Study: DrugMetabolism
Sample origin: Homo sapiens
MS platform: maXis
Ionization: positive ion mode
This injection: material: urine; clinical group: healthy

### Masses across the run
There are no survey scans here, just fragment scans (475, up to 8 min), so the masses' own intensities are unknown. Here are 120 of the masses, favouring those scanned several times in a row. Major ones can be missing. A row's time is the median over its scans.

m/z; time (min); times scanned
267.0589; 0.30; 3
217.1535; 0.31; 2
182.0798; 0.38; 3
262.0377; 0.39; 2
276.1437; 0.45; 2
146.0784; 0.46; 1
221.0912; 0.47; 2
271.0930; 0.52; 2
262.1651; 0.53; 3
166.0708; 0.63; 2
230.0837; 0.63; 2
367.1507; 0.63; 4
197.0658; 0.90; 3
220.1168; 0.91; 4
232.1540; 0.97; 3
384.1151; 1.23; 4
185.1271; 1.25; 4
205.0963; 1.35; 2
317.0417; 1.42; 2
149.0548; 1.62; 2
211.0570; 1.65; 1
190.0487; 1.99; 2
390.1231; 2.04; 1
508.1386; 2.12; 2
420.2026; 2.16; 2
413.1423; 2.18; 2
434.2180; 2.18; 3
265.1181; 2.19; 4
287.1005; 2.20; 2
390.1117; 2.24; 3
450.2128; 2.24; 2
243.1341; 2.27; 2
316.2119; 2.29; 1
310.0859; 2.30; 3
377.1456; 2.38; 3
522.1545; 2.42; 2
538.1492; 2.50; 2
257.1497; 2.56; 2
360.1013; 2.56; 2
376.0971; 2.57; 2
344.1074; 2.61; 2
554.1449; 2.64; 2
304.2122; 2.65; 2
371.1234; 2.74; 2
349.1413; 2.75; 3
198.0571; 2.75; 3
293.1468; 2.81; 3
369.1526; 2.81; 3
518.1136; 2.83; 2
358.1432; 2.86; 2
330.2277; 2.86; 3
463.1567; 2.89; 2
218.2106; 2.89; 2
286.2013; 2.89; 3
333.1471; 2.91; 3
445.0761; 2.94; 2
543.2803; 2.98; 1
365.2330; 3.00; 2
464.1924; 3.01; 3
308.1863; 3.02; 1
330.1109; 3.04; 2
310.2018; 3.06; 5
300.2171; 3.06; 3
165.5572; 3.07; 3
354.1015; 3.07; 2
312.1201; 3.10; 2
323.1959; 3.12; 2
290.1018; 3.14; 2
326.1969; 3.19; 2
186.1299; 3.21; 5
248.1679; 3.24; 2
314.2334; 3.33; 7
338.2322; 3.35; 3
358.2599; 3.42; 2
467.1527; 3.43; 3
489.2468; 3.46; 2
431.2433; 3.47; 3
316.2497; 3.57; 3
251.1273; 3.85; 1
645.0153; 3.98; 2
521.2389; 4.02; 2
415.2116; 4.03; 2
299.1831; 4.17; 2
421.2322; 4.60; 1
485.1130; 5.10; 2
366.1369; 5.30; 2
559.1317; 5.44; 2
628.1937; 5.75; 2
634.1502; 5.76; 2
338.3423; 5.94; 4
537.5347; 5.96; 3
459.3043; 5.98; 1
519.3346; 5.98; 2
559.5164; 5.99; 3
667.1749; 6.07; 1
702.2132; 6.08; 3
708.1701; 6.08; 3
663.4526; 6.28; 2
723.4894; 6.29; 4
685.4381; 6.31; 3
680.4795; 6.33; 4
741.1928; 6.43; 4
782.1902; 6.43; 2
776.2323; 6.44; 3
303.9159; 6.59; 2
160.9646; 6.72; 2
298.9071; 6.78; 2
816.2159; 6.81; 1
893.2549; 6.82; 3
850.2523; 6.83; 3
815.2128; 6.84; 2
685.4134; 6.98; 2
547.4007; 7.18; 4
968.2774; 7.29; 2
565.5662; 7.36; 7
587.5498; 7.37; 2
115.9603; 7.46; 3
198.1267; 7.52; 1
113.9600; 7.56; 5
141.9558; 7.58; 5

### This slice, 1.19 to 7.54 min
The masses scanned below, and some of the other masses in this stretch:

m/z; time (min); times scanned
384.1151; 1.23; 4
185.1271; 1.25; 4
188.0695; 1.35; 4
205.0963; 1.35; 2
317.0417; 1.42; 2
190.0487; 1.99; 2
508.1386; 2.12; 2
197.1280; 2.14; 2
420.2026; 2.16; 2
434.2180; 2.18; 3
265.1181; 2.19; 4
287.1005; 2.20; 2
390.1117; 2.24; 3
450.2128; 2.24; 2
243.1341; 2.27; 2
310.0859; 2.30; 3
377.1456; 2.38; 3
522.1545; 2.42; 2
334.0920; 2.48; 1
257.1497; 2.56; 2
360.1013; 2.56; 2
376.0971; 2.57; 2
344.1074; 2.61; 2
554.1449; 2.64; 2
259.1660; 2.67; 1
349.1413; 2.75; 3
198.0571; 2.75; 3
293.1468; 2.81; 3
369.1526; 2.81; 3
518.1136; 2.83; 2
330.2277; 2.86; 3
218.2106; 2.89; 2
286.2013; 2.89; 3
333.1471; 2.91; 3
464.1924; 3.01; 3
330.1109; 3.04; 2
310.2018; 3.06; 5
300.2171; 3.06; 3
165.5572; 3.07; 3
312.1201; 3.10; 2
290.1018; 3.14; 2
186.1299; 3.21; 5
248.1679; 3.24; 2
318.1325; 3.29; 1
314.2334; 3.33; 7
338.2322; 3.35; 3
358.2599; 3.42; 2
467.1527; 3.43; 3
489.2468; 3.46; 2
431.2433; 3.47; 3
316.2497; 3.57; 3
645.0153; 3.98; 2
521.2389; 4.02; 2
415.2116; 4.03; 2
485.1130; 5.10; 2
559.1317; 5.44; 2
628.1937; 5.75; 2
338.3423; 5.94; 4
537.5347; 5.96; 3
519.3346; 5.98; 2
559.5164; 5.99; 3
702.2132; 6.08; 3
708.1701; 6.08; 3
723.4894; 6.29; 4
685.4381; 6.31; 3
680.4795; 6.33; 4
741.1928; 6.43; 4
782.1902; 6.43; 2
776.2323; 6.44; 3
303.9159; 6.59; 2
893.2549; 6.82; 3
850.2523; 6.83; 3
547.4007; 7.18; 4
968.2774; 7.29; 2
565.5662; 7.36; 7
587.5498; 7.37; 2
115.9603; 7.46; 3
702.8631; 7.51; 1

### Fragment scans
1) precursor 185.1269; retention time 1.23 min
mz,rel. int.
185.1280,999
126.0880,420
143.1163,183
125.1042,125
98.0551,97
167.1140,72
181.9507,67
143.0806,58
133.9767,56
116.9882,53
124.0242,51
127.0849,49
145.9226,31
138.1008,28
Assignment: Neutral losses: C2H2O to 143.1163, C3H6 to 143.0806, C2H4O2 to 125.1042. Ion formula C9H17N2O2+; adduct and structure open. This scan alone may not settle the call.

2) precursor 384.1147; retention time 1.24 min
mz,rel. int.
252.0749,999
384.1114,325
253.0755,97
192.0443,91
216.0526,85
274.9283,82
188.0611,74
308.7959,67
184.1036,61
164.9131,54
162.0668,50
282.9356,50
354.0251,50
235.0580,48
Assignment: [M+H]+ of C14H17N5O8; best candidate, uncertain: S-N6-succinyladenosine, O=C(O)CC(Nc1ncnc2c1ncn2C1OC(CO)C(O)C1O)C(=O)O.
Chance of each structure for C14H17N5O8 [M+H]+: S-N6-succinyladenosine, O=C(O)CC(Nc1ncnc2c1ncn2C1OC(CO)C(O)C1O)C(=O)O 0.70 | something else 0.30

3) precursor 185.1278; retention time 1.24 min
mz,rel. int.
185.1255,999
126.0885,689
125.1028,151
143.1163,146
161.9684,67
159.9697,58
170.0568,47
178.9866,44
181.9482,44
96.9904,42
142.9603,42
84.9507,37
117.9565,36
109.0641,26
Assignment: Neutral losses: C2H2O to 143.1163. Ion formula C9H17N2O2+; adduct and structure open. This scan alone may not settle the call.

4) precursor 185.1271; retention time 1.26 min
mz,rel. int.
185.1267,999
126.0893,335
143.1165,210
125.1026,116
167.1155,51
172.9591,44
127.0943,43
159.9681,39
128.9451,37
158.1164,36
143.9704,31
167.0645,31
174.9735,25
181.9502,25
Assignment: Neutral losses: H2O to 167.1155, HCN to 158.1164, C2H2O to 143.1165. C9H17N2O2+; most likely C9H16N2O2 as [M+H]+. No structure assigned. This scan alone may not settle the call.
Chance of each structure for C9H16N2O2 [M+H]+: N-[3-(2-oxopyrrolidin-1-yl)propyl]acetamide, CC(=O)NCCCN1CCCC1=O 0.40 | something else 0.60

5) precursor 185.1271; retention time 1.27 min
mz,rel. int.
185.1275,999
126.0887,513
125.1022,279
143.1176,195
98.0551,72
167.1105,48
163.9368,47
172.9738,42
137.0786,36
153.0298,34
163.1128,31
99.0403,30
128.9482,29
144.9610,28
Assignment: C9H17N2O2+; most likely C9H16N2O2 as [M+H]+. No structure assigned.

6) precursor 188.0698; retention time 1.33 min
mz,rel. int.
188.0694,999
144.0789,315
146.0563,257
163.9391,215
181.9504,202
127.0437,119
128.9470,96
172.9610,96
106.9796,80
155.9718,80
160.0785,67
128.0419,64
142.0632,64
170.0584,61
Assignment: Neutral losses: H2O to 170.0584, CO2 to 144.0789, CH2O2 to 142.0632. Ion formula C11H10NO2+; adduct and structure open.

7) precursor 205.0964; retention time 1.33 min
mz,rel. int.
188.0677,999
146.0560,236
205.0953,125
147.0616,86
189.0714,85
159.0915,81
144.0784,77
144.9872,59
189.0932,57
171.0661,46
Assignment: Neutral losses: NH3 to 188.0677. Ion formula C11H13N2O2+; adduct and structure open. This scan alone may not settle the call.

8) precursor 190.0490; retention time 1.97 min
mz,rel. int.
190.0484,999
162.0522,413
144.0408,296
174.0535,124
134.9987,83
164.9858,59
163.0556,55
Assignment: Neutral losses: CO to 162.0522. Ion formula C10H8NO3+; adduct and structure open. This scan alone may not settle the call.

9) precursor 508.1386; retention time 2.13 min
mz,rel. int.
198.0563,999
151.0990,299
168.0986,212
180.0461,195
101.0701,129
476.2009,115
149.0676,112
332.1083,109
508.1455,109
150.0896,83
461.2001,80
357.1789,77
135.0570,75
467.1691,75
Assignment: Neutral losses: C6H8O6 to 332.1083. Fragments with one fitting formula: 101.0701 C4H9N2O+.

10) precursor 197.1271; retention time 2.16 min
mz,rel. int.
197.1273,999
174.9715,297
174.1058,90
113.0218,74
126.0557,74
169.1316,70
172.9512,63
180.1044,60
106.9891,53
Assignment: Neutral losses: CO to 169.1316. Fragments with one fitting formula: 126.0557 C6H8NO2+.

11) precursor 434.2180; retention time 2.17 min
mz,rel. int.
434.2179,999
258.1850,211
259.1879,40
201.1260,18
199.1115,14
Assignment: Neutral losses: C6H8O6 to 258.1850. Tentatively dextrorphan O-glucuronide, CN1CCC23CCCCC2C1Cc1ccc(OC2OC(C(=O)O)C(O)C(O)C2O)cc13 or a related isomer (C23H31NO7, [M+H]+). Likely class: Morphinans.

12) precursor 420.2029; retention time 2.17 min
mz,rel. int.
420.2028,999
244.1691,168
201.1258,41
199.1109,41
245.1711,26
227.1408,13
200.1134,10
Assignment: Neutral losses: C6H8O6 to 244.1691. Tentatively O=C(O)C1OC(Oc2ccc3c(c2)C24CCCCC2C(C3)NCC4)C(O)C(O)C1O or a related isomer (C22H29NO7, [M+H]+). Likely class: Morphinans.

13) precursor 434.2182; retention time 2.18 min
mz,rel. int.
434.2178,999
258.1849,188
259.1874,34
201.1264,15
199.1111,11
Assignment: Neutral losses: C6H8O6 to 258.1849. Fragments: 258.1849 C17H24NO+, 201.1264 C14H17O+, 199.1111 C14H15O+. Tentatively dextrorphan O-glucuronide, CN1CCC23CCCCC2C1Cc1ccc(OC2OC(C(=O)O)C(O)C(O)C2O)cc13 or a related isomer (C23H31NO7, [M+H]+). Likely class: Morphinans.

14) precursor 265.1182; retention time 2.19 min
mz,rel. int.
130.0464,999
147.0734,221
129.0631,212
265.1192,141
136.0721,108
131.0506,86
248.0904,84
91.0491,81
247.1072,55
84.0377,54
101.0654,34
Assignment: Best structure, with high confidence: Phenylacetylglutamine, NC(=O)CCC(NC(=O)Cc1ccccc1)C(=O)O (C13H16N2O4, [M+H]+). Some main peaks are unassigned, so the spectrum may be mixed.

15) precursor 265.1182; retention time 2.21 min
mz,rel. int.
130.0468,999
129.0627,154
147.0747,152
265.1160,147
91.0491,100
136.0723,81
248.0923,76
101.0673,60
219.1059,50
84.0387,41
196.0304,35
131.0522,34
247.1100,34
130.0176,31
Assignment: Best structure, with high confidence: Phenylacetylglutamine, NC(=O)CCC(NC(=O)Cc1ccccc1)C(=O)O (C13H16N2O4, [M+H]+). Some main peaks are unassigned, so the spectrum may be mixed.

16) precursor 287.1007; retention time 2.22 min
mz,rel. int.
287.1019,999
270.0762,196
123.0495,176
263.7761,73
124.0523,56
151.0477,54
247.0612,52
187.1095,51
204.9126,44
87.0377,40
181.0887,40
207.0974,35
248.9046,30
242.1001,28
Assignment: Appears at about the same time as scan 14, and together they fit one molecule, C13H16N2O4, as [M+H]+ there and [M+Na]+ here. So this ion is probably C13H16N2NaO4+.

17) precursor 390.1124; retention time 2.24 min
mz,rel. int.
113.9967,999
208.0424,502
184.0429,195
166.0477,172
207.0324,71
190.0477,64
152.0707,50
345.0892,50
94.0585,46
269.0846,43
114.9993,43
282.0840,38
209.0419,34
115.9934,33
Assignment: Ion formula C18H20N3O5S+; adduct and structure open.

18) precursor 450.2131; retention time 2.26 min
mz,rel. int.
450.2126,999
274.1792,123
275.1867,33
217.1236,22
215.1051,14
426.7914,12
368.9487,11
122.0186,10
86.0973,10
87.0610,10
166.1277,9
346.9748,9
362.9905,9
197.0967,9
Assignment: Neutral losses: C6H8O6 to 274.1792. C23H32NO8+; most likely C23H31NO8 as [M+H]+. No structure assigned. This scan alone may not settle the call.
Chance of each structure for C23H31NO8 [M+H]+: C[N+]1([O-])CCC23CCCCC2C1Cc1ccc(OC2OC(C(=O)O)C(O)C(O)C2O)cc13 (in silico) 0.08 | CN1CCC23CCCCC2C1C(O)c1ccc(OC2OC(C(=O)O)C(O)C(O)C2O)cc13 0.08 | something else 0.84

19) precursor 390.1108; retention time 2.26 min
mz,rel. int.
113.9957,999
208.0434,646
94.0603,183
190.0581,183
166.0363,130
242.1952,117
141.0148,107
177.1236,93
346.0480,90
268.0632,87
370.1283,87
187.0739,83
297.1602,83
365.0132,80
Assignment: Tentatively cefprozil, CC=CC1=C(C(=O)O)N2C(=O)C(NC(=O)C(N)c3ccc(O)cc3)C2SC1 or a related isomer (C18H19N3O5S, [M+H]+). Likely class: Lactams.

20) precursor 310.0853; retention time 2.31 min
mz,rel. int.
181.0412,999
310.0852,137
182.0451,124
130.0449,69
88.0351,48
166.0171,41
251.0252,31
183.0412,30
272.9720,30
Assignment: Neutral losses: C5H7NO3 to 181.0412. Formula candidates: C13H16N3O4S+ 0.68. If right, neutral C13H15N3O4S, [M+H]+.

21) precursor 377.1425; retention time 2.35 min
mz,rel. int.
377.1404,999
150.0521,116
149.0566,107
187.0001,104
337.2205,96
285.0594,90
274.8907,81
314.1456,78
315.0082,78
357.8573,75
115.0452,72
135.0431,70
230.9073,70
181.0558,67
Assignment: Ion formula C17H21N4O6+; adduct and structure open. This scan alone may not settle the call.

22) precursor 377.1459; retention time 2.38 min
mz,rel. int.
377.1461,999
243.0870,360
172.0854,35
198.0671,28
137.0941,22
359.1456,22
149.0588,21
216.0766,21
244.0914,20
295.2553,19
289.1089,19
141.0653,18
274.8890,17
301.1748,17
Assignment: [M+H]+ of C17H20N4O6; best candidate, uncertain: Riboflavin, Cc1cc2nc3c(=O)[nH]c(=O)nc-3n(CC(O)C(O)C(O)CO)c2cc1C. Likely class: Pteridines and derivatives.
Chance of each structure for C17H20N4O6 [M+H]+: Riboflavin, Cc1cc2nc3c(=O)[nH]c(=O)nc-3n(CC(O)C(O)C(O)CO)c2cc1C 0.68 | Cc1cc2nc(-c3nnco3)c(=O)n(CC(O)C(O)C(O)CO)c2cc1C 0.10 | Cc1cc2nc3[nH]c(=O)n(CC(O)C(O)C(O)CO)c(=O)c3nc2cc1C 0.07 | Cc1cc2nc3c(=O)[nH]c(=O)[nH]c3nc2cc1CCC(O)C(O)C(O)CO 0.04 | Cc1cccc2c1nc1c(=O)n(C)c(=O)nc-1n2CC(O)C(O)C(O)CO 0.04 | something else 0.07

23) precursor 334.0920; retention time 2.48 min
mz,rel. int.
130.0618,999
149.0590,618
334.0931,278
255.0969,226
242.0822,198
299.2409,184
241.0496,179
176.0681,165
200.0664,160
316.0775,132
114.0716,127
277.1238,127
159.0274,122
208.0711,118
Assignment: Best ion formula, uncertain: C16H16NO7+. This scan alone may not settle the call.

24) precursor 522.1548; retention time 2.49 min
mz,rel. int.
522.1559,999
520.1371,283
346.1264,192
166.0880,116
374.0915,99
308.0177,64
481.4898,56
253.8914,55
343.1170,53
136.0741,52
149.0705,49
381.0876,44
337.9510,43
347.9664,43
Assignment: Best ion formula, uncertain: C23H28N3O9S+. This scan alone may not settle the call.

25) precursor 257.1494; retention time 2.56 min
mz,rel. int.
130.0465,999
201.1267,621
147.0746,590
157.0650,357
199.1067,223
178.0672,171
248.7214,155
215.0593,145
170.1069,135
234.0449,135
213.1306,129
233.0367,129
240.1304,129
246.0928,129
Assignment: Fragments with one fitting formula: 147.0746 C5H11N2O3+.

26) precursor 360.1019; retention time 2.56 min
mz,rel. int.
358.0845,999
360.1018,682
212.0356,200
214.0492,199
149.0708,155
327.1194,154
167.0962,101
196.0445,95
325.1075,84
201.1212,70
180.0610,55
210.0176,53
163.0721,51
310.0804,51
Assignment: Best ion formula, uncertain: C17H18N3O4S+. This scan alone may not settle the call.

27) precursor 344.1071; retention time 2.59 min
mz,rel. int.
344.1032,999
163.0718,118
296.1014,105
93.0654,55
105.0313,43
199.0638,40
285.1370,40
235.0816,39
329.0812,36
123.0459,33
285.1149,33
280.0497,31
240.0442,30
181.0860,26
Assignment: Neutral losses: CH4S to 296.1014. [M+H-H2O]+ of C17H19N3O4S; best candidate, uncertain: 5-hydroxyomeprazole, COc1ccc2nc([S+]([O-])Cc3ncc(CO)c(OC)c3C)[nH]c2c1. This scan alone may not settle the call.
Chance of each structure for C17H19N3O4S [M+H-H2O]+: 5-hydroxyomeprazole, COc1ccc2nc([S+]([O-])Cc3ncc(CO)c(OC)c3C)[nH]c2c1 0.54 | COc1ccc2nc([S+]([O-])Cc3c(C)c(OC)c(C)c[n+]3[O-])[nH]c2c1 0.03 | something else 0.43

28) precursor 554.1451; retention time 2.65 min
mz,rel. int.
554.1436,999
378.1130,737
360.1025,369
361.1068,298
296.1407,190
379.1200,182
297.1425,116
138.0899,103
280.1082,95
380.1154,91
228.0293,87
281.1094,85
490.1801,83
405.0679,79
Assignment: Neutral losses: C6H8O6 to 378.1130. C23H28N3O11S+; most likely C23H27N3O11S as [M+H]+. No structure assigned. Likely class: Benzimidazoles. This scan alone may not settle the call.

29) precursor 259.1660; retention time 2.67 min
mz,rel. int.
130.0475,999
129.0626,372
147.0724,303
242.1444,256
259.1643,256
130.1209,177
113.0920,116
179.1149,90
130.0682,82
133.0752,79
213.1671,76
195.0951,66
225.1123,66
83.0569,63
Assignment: Best ion formula, uncertain: C12H23N2O4+. This scan alone may not settle the call. Some main peaks are unassigned, so the spectrum may be mixed.

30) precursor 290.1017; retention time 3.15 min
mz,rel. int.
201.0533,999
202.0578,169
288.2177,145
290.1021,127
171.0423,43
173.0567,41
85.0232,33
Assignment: Ion formula C15H16NO5+; adduct and structure open. Likely class: Carboxylic acids and derivatives. This scan alone may not settle the call.

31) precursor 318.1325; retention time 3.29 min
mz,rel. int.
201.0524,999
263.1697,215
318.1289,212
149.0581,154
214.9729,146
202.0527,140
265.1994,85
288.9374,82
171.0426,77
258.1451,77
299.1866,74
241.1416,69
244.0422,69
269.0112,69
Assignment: Best ion formula, uncertain: C17H20NO5+. This scan alone may not settle the call.

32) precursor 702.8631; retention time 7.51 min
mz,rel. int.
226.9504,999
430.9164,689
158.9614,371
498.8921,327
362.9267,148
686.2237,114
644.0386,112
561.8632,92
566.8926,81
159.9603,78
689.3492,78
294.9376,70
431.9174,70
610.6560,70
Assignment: Reads as salt cluster ion.

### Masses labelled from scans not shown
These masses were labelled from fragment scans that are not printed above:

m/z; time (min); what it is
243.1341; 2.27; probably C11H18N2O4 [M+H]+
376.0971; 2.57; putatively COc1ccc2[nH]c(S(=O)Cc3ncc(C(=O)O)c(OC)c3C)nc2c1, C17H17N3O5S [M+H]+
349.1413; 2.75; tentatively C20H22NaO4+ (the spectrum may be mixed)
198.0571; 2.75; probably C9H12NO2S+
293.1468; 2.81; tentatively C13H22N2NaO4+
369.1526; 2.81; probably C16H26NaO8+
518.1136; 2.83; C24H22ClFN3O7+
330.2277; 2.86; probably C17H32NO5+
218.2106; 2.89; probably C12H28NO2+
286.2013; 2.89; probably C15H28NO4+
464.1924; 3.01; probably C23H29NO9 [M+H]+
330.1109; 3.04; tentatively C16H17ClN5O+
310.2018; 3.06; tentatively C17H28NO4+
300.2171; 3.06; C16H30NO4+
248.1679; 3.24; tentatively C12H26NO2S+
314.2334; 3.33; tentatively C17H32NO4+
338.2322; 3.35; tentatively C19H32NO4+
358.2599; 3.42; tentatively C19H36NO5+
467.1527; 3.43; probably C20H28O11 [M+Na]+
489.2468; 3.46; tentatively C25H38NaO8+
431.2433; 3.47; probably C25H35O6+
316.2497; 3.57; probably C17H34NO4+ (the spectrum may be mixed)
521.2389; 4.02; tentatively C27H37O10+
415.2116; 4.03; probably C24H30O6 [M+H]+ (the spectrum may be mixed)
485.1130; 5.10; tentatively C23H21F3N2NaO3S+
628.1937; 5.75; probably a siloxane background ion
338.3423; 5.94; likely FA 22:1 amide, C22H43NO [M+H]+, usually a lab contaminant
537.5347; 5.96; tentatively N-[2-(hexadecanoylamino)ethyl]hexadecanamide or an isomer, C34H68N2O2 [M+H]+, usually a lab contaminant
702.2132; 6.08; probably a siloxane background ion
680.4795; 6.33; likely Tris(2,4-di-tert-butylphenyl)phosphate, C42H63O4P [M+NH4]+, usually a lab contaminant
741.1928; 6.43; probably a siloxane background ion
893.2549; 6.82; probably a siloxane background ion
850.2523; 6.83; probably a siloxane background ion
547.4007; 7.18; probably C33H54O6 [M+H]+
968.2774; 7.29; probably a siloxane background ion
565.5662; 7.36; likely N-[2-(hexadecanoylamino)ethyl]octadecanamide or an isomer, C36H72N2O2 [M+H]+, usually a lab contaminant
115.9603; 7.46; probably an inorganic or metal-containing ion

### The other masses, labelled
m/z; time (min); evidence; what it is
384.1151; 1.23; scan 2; tentatively S-N6-succinyladenosine, C14H17N5O8 [M+H]+
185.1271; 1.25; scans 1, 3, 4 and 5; probably C9H16N2O2 [M+H]+
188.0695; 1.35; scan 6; probably C11H10NO2+
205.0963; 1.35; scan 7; probably C11H13N2O2+
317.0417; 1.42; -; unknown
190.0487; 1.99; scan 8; probably C10H8NO3+
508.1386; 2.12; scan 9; unknown
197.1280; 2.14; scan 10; unknown
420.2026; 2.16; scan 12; tentatively O=C(O)C1OC(Oc2ccc3c(c2)C24CCCCC2C(C3)NCC4)C(O)C(O)C1O or an isomer, C22H29NO7 [M+H]+
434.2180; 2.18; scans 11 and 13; tentatively dextrorphan O-glucuronide or an isomer, C23H31NO7 [M+H]+
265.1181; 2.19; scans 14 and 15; likely Phenylacetylglutamine, C13H16N2O4 [M+H]+ (the spectrum may be mixed)
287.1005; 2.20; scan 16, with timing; probably [M+Na]+ of the molecule that gives 265.1181 (likely Phenylacetylglutamine)
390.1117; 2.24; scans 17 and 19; tentatively cefprozil or an isomer, C18H19N3O5S [M+H]+
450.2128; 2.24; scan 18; probably C23H31NO8 [M+H]+
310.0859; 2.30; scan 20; unknown
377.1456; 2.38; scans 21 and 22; tentatively Riboflavin, C17H20N4O6 [M+H]+
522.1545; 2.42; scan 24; tentatively C23H28N3O9S+
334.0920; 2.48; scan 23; tentatively C16H16NO7+
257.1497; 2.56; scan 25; unknown
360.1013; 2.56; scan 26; tentatively C17H18N3O4S+
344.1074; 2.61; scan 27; tentatively 5-hydroxyomeprazole, C17H19N3O4S [M+H-H2O]+
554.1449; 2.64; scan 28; probably C23H27N3O11S [M+H]+
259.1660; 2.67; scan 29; tentatively C12H23N2O4+ (the spectrum may be mixed)
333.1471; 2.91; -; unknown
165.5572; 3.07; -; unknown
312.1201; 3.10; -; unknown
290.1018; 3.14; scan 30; probably C15H16NO5+
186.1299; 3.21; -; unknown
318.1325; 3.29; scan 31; tentatively C17H20NO5+
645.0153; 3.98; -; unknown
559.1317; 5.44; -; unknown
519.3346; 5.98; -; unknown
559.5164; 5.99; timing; probably [M+Na]+ of the molecule that gives 537.5347 (tentatively N-[2-(hexadecanoylamino)ethyl]hexadecanamide or an isomer), usually a lab contaminant
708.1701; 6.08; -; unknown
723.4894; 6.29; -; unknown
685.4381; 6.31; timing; probably [M+Na]+ of the molecule that gives 680.4795 (likely Tris(2,4-di-tert-butylphenyl)phosphate), usually a lab contaminant
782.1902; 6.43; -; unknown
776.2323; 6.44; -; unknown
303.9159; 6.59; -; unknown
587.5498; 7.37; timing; probably [M+Na]+ of the molecule that gives 565.5662 (likely N-[2-(hexadecanoylamino)ethyl]octadecanamide or an isomer), usually a lab contaminant
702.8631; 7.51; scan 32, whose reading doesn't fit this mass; unknown

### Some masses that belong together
- At 2.19 min, 2 masses probably come from one molecule, likely Phenylacetylglutamine (C13H16N2O4): 265.1181 [M+H]+ and 287.1005 [M+Na]+.
- At 5.96 min, 2 masses probably come from one molecule, tentatively N-[2-(hexadecanoylamino)ethyl]hexadecanamide or an isomer (C34H68N2O2), usually a lab contaminant: 537.5347 [M+H]+ and 559.5164 [M+Na]+.
- At 6.33 min, 2 masses probably come from one molecule, likely Tris(2,4-di-tert-butylphenyl)phosphate (C42H63O4P), usually a lab contaminant: 680.4795 [M+NH4]+ and 685.4381 [M+Na]+.
- At 7.36 min, 2 masses probably come from one molecule, likely N-[2-(hexadecanoylamino)ethyl]octadecanamide or an isomer (C36H72N2O2), usually a lab contaminant: 565.5662 [M+H]+ and 587.5498 [M+Na]+.